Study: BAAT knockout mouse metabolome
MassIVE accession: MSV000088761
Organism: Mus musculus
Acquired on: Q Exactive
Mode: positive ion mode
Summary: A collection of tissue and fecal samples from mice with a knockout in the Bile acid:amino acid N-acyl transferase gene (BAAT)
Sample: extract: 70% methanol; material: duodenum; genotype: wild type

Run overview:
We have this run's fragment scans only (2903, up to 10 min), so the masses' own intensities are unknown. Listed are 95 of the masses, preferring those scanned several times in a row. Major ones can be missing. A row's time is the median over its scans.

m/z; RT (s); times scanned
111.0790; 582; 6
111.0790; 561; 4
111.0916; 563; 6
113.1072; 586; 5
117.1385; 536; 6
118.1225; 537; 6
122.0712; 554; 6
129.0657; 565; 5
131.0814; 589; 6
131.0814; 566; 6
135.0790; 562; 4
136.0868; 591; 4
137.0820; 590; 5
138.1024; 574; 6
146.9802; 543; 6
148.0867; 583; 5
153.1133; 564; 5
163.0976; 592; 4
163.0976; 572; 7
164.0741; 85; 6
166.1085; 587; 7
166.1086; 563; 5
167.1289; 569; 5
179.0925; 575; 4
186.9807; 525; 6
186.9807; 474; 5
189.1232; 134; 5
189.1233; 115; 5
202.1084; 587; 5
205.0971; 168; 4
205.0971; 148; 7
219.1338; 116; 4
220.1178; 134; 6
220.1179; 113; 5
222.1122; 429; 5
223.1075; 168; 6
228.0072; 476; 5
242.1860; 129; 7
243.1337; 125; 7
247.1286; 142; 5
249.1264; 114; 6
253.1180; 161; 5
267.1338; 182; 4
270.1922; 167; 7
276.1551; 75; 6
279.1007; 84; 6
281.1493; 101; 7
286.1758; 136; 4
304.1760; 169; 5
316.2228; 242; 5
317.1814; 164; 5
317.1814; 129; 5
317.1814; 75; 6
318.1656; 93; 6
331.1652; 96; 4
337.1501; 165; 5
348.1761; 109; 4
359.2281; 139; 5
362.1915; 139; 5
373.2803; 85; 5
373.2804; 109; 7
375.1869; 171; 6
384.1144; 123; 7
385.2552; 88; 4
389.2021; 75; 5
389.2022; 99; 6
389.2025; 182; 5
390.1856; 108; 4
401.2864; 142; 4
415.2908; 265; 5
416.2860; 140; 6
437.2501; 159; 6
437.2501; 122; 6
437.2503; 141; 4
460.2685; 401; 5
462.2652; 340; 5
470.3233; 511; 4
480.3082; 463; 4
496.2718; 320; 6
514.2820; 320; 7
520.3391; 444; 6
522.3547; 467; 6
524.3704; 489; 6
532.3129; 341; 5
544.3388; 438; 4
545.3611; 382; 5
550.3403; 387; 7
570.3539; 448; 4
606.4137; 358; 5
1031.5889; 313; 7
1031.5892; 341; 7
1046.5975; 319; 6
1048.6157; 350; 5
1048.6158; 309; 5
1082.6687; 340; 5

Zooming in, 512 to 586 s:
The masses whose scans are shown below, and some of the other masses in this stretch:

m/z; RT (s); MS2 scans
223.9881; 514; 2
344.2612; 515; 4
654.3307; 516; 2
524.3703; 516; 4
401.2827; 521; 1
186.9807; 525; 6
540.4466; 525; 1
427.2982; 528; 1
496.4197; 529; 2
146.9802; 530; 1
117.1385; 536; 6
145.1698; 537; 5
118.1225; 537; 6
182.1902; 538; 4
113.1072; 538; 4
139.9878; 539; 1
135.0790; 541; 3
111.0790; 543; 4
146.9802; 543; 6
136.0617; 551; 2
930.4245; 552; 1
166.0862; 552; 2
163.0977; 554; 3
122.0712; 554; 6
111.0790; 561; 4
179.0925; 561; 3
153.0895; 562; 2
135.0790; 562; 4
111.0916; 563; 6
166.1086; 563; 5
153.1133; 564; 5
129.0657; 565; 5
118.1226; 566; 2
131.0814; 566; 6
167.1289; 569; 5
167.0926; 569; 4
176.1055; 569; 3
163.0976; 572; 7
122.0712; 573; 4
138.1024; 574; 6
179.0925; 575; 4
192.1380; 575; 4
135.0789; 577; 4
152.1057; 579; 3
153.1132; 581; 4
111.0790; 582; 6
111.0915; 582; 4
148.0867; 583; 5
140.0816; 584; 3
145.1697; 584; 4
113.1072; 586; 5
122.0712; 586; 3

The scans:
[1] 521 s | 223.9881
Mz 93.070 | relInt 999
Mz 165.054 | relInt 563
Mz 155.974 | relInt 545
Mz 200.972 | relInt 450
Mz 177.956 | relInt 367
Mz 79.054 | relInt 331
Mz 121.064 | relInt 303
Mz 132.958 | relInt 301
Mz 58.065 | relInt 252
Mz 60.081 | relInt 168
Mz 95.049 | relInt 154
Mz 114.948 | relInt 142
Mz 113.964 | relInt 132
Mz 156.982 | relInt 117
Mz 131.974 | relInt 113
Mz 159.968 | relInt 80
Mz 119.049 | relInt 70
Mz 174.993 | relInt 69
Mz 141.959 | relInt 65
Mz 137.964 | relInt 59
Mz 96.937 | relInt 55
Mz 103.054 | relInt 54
Reads as inorganic or metal-containing ion.

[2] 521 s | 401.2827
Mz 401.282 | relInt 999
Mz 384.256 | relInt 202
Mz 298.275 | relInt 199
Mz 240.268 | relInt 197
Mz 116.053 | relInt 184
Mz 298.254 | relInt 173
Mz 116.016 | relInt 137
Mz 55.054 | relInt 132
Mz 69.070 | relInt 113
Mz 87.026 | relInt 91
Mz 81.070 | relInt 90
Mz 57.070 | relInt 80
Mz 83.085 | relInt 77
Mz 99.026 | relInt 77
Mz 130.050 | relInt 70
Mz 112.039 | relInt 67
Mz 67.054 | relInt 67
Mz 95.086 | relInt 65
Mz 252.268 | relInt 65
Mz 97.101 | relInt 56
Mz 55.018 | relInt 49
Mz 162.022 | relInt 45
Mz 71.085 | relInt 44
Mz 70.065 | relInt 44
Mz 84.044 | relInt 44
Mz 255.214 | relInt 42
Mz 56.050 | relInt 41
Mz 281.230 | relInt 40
Likely formula C21H40N2O3S ([M+H]+, ion C21H41N2O3S+).
Fragment ions: 55.018 C3H3O+; 55.054 C4H7+; 56.050 C3H6N+; 57.070 C4H9+; 67.054 C5H7+; 69.070 C5H9+; 70.065 C4H8N+; 71.085 C5H11+; 81.070 C6H9+; 83.085 C6H11+; 84.044 C4H6NO+; 87.026 C4H7S+; 95.086 C7H11+; 97.101 C7H13+; 99.026 C5H7S+; 112.039 C5H6NO2+; 116.016 C4H6NOS+; 116.053 C5H10NS+; 130.050 C5H8NO3+; 162.022 C5H8NO3S+; 240.268 C16H34N+ (loss of C5H7NO3S); 252.268 C17H34N+ (loss of C4H7NO3S); 255.214 C16H31S+ (loss of C5H10N2O3); 281.230 C18H33S+ (loss of C3H8N2O3); 384.256 C21H38NO3S+ (loss of NH3); 401.282 precursor
Possible structures for C21H40N2O3S [M+H]+ (probability): CCCCCCCCCCCCCCCC1NC(C(=O)NCC(=O)O)CS1 (in silico) 0.19; not listed 0.81

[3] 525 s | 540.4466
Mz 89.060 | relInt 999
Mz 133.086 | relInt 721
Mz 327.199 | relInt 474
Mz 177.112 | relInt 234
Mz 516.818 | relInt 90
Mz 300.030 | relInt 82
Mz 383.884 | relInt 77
Tentatively CCCCCCCCCCCCCCOCCOCCOCCOCCOCCOCCOCCO or a related isomer (C28H58O8, [M+NH4]+). Likely class: Organooxygen compounds.

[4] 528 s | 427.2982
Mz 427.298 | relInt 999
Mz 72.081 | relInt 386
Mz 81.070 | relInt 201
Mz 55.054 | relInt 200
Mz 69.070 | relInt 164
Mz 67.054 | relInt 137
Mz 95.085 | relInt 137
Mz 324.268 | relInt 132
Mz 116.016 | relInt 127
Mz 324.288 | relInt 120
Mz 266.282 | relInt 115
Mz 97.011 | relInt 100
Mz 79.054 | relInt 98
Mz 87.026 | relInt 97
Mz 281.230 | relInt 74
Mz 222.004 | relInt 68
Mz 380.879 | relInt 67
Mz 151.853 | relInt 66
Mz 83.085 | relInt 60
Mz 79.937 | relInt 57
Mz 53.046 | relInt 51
Ion formula probably C23H43N2O3S+.
Fragment ions: 55.054 C4H7+; 67.054 C5H7+; 69.070 C5H9+; 72.081 C4H10N+; 79.054 C6H7+; 81.070 C6H9+; 83.085 C6H11+; 87.026 C4H7S+; 95.085 C7H11+; 97.011 C5H5S+; 116.016 C4H6NOS+; 281.230 C18H33S+ (loss of C5H10N2O3); 324.268 C23H34N+; 324.288 C20H38NO2+ (loss of C3H5NOS); 427.298 precursor

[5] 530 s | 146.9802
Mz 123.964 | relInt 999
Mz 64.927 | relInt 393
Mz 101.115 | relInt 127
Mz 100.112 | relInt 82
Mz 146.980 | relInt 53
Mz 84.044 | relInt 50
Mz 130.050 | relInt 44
Reads as inorganic or metal-containing ion.

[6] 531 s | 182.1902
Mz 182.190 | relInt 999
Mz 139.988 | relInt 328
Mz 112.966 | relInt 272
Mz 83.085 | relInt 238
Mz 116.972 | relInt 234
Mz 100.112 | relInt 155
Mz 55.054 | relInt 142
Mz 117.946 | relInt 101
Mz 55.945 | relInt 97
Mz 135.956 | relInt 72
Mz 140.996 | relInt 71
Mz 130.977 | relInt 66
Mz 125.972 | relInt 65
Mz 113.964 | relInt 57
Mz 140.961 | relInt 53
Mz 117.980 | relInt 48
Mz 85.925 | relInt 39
The ion is C12H24N+.

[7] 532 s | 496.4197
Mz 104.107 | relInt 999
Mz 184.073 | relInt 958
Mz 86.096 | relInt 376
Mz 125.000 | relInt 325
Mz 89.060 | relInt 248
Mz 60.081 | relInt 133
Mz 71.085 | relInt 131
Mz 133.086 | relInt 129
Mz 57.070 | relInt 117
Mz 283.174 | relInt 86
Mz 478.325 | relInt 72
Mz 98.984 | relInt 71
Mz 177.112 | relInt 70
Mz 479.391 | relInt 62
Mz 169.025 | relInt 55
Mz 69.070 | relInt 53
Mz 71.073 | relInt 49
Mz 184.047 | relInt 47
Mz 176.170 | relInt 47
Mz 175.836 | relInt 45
Small ions: 133.086 C6H13O3+, 104.107 C5H14NO+, 89.060 C4H9O2+, 86.096 C5H12N+, 71.085 C5H11+, 69.070 C5H9+, 60.081 C3H10N+, 57.070 C4H9+. Possible markers: 104.107 (choline), 89.060 (polyethylene glycol unit).

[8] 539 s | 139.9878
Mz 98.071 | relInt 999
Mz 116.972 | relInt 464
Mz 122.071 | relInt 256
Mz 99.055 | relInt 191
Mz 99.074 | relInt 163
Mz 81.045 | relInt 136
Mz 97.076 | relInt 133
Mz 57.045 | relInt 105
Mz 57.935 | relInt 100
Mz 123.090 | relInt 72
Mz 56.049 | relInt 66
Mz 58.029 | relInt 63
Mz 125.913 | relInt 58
Reads as inorganic or metal-containing ion. This scan alone may not settle the call.

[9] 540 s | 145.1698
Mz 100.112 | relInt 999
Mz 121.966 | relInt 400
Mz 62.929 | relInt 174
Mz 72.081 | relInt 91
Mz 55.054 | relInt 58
Ion formula probably C8H21N2+.
Fragment ions: 55.054 C4H7+; 72.081 C4H10N+ (loss of C4H11N); 100.112 C6H14N+ (loss of C2H7N)
Possible structures for C8H20N2 [M+H]+ (probability): 1-N,1-N,3-N,3-N-tetramethylbutane-1,3-diamine, CC(CCN(C)C)N(C)C 0.10; N',N'-dimethylhexane-1,6-diamine, CN(C)CCCCCCN 0.07; N,N'-diethylbutane-1,4-diamine, CCNCCCCNCC 0.04; not listed 0.79

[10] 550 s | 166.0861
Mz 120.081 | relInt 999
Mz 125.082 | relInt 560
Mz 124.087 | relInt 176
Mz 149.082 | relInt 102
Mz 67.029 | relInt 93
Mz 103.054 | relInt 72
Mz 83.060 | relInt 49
Likely Phenylalanine, NC(Cc1ccccc1)C(=O)O (C9H11NO2, [M+H]+). Likely class: Carboxylic acids and derivatives.
Fragment ions: 103.054 C8H7+ (loss of CH5NO2); 120.081 C8H10N+ phenylalanine immonium
Possible structures for C9H11NO2 [M+H]+ (probability): Phenylalanine, NC(Cc1ccccc1)C(=O)O 0.89; not listed 0.11

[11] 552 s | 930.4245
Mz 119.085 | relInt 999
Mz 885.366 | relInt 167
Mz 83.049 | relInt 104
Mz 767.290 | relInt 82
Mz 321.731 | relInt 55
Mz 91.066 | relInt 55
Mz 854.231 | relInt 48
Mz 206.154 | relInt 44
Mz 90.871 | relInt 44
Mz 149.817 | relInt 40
Precursor loses C2H7N to 885.366. Small ions: 119.085 C9H11+, 83.049 C5H7O+.

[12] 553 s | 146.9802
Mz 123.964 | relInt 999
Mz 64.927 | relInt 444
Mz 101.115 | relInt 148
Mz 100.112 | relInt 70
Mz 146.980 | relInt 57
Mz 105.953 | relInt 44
Reads as inorganic or metal-containing ion.

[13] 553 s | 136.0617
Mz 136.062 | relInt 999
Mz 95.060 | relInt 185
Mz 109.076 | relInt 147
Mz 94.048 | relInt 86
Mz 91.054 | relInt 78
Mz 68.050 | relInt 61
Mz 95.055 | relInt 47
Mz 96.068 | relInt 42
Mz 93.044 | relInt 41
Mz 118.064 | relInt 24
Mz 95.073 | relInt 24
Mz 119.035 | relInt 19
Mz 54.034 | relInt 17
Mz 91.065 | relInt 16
The ion is C5H6N5+.

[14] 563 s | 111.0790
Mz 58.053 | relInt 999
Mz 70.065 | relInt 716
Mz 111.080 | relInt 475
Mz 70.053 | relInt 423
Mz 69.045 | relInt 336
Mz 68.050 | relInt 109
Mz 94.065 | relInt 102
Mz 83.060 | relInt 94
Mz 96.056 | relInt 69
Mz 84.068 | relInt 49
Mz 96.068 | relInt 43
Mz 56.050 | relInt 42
Small ions: 96.056 C4H6N3+, 83.060 C4H7N2+, 70.065 C4H8N+, 69.045 C3H5N2+, 68.050 C4H6N+. Possible markers: 70.065 (proline immonium).

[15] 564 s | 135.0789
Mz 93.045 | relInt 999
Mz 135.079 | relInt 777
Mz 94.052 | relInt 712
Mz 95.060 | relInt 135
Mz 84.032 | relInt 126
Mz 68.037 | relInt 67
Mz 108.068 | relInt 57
Small ions: 95.060 C5H7N2+, 93.045 C5H5N2+.

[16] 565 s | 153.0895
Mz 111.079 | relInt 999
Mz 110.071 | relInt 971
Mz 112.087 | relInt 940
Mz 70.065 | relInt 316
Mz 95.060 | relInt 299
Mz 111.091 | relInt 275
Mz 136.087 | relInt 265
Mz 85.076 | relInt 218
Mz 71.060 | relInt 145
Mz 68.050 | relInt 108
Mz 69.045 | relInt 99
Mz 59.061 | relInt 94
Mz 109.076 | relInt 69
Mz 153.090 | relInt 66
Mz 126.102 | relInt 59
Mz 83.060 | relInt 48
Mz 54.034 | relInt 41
Precursor loses C2H2O to 111.079. Small ions: 136.087 C7H10N3+, 112.087 C5H10N3+, 111.091 C6H11N2+, 110.071 C5H8N3+, 109.076 C6H9N2+, 95.060 C5H7N2+, 85.076 C4H9N2+, 59.061 C2H7N2+. Possible markers: 110.071 (histidine immonium).

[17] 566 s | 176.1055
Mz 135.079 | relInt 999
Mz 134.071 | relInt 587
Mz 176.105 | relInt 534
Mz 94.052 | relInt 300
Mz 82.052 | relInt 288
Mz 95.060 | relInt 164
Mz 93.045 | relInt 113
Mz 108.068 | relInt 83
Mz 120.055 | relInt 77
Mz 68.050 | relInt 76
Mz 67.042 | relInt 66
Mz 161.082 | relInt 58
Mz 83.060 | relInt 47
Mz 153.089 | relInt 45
Small ions: 161.082 C8H9N4+, 134.071 C7H8N3+, 120.055 C6H6N3+, 68.050 C4H6N+.

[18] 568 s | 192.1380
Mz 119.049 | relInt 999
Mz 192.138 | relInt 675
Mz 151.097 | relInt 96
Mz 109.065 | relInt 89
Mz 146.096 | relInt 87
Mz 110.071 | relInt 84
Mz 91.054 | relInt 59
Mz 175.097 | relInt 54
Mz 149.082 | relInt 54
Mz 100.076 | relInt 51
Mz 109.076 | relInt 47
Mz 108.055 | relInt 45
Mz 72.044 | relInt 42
The ion is C12H18NO+. This scan alone may not settle the call.
Fragment ions: 72.044 C3H6NO+ (loss of C9H12); 91.054 C7H7+ (loss of C5H11NO); 100.076 C5H10NO+ (loss of C7H8); 109.065 C7H9O+ (loss of C5H9N); 119.049 C8H7O+ (loss of C4H11N); 146.096 C10H12N+ (loss of C2H6O); 192.138 precursor

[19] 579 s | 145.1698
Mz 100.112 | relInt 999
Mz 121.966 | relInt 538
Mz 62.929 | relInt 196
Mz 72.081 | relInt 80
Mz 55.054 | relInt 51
Ion formula probably C8H21N2+.
Fragment ions: 55.054 C4H7+; 72.081 C4H10N+ (loss of C4H11N); 100.112 C6H14N+ (loss of C2H7N)
Possible structures for C8H20N2 [M+H]+ (probability): 1-N,1-N,3-N,3-N-tetramethylbutane-1,3-diamine, CC(CCN(C)C)N(C)C 0.10; N',N'-dimethylhexane-1,6-diamine, CN(C)CCCCCCN 0.07; N,N'-diethylbutane-1,4-diamine, CCNCCCCNCC 0.04; not listed 0.79

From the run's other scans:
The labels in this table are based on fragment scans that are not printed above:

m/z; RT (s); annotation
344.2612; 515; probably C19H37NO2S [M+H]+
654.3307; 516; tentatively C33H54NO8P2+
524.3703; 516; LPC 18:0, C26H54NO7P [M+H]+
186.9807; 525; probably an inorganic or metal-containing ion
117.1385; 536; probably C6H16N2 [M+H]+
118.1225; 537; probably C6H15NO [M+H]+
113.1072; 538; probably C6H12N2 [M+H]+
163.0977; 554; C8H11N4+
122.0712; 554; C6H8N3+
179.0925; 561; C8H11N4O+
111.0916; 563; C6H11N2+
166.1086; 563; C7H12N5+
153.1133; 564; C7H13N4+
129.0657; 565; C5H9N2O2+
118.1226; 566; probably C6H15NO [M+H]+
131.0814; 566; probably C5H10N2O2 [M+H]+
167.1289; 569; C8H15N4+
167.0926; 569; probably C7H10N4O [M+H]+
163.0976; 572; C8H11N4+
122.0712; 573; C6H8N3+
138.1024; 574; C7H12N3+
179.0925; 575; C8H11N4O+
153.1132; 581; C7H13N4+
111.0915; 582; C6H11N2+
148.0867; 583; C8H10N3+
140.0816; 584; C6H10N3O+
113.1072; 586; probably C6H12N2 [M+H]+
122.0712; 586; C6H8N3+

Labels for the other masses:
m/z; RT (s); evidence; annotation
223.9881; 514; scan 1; probably an inorganic or metal-containing ion
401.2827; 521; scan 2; probably C21H40N2O3S [M+H]+
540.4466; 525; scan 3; tentatively CCCCCCCCCCCCCCOCCOCCOCCOCCOCCOCCOCCO or an isomer, C28H58O8 [M+NH4]+, usually a lab contaminant
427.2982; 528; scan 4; tentatively C23H43N2O3S+
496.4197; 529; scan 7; unassigned
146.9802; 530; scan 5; probably an inorganic or metal-containing ion
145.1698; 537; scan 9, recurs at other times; tentatively C8H21N2+ (perhaps background, or a peak's tail)
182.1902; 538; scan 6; probably C12H24N+
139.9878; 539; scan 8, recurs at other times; probably an inorganic or metal-containing ion (perhaps background, or a peak's tail)
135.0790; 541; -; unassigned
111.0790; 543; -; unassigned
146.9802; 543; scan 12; probably an inorganic or metal-containing ion
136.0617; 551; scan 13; probably C5H6N5+
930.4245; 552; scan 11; unassigned
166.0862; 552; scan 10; likely Phenylalanine, C9H11NO2 [M+H]+
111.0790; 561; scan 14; unassigned
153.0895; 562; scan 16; unassigned
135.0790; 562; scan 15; unassigned
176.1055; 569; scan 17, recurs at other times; unassigned (perhaps background, or a peak's tail)
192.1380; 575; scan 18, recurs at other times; probably C12H18NO+ (perhaps background, or a peak's tail)
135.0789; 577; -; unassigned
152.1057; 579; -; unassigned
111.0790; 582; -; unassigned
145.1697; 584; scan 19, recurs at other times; tentatively C8H21N2+ (perhaps background, or a peak's tail)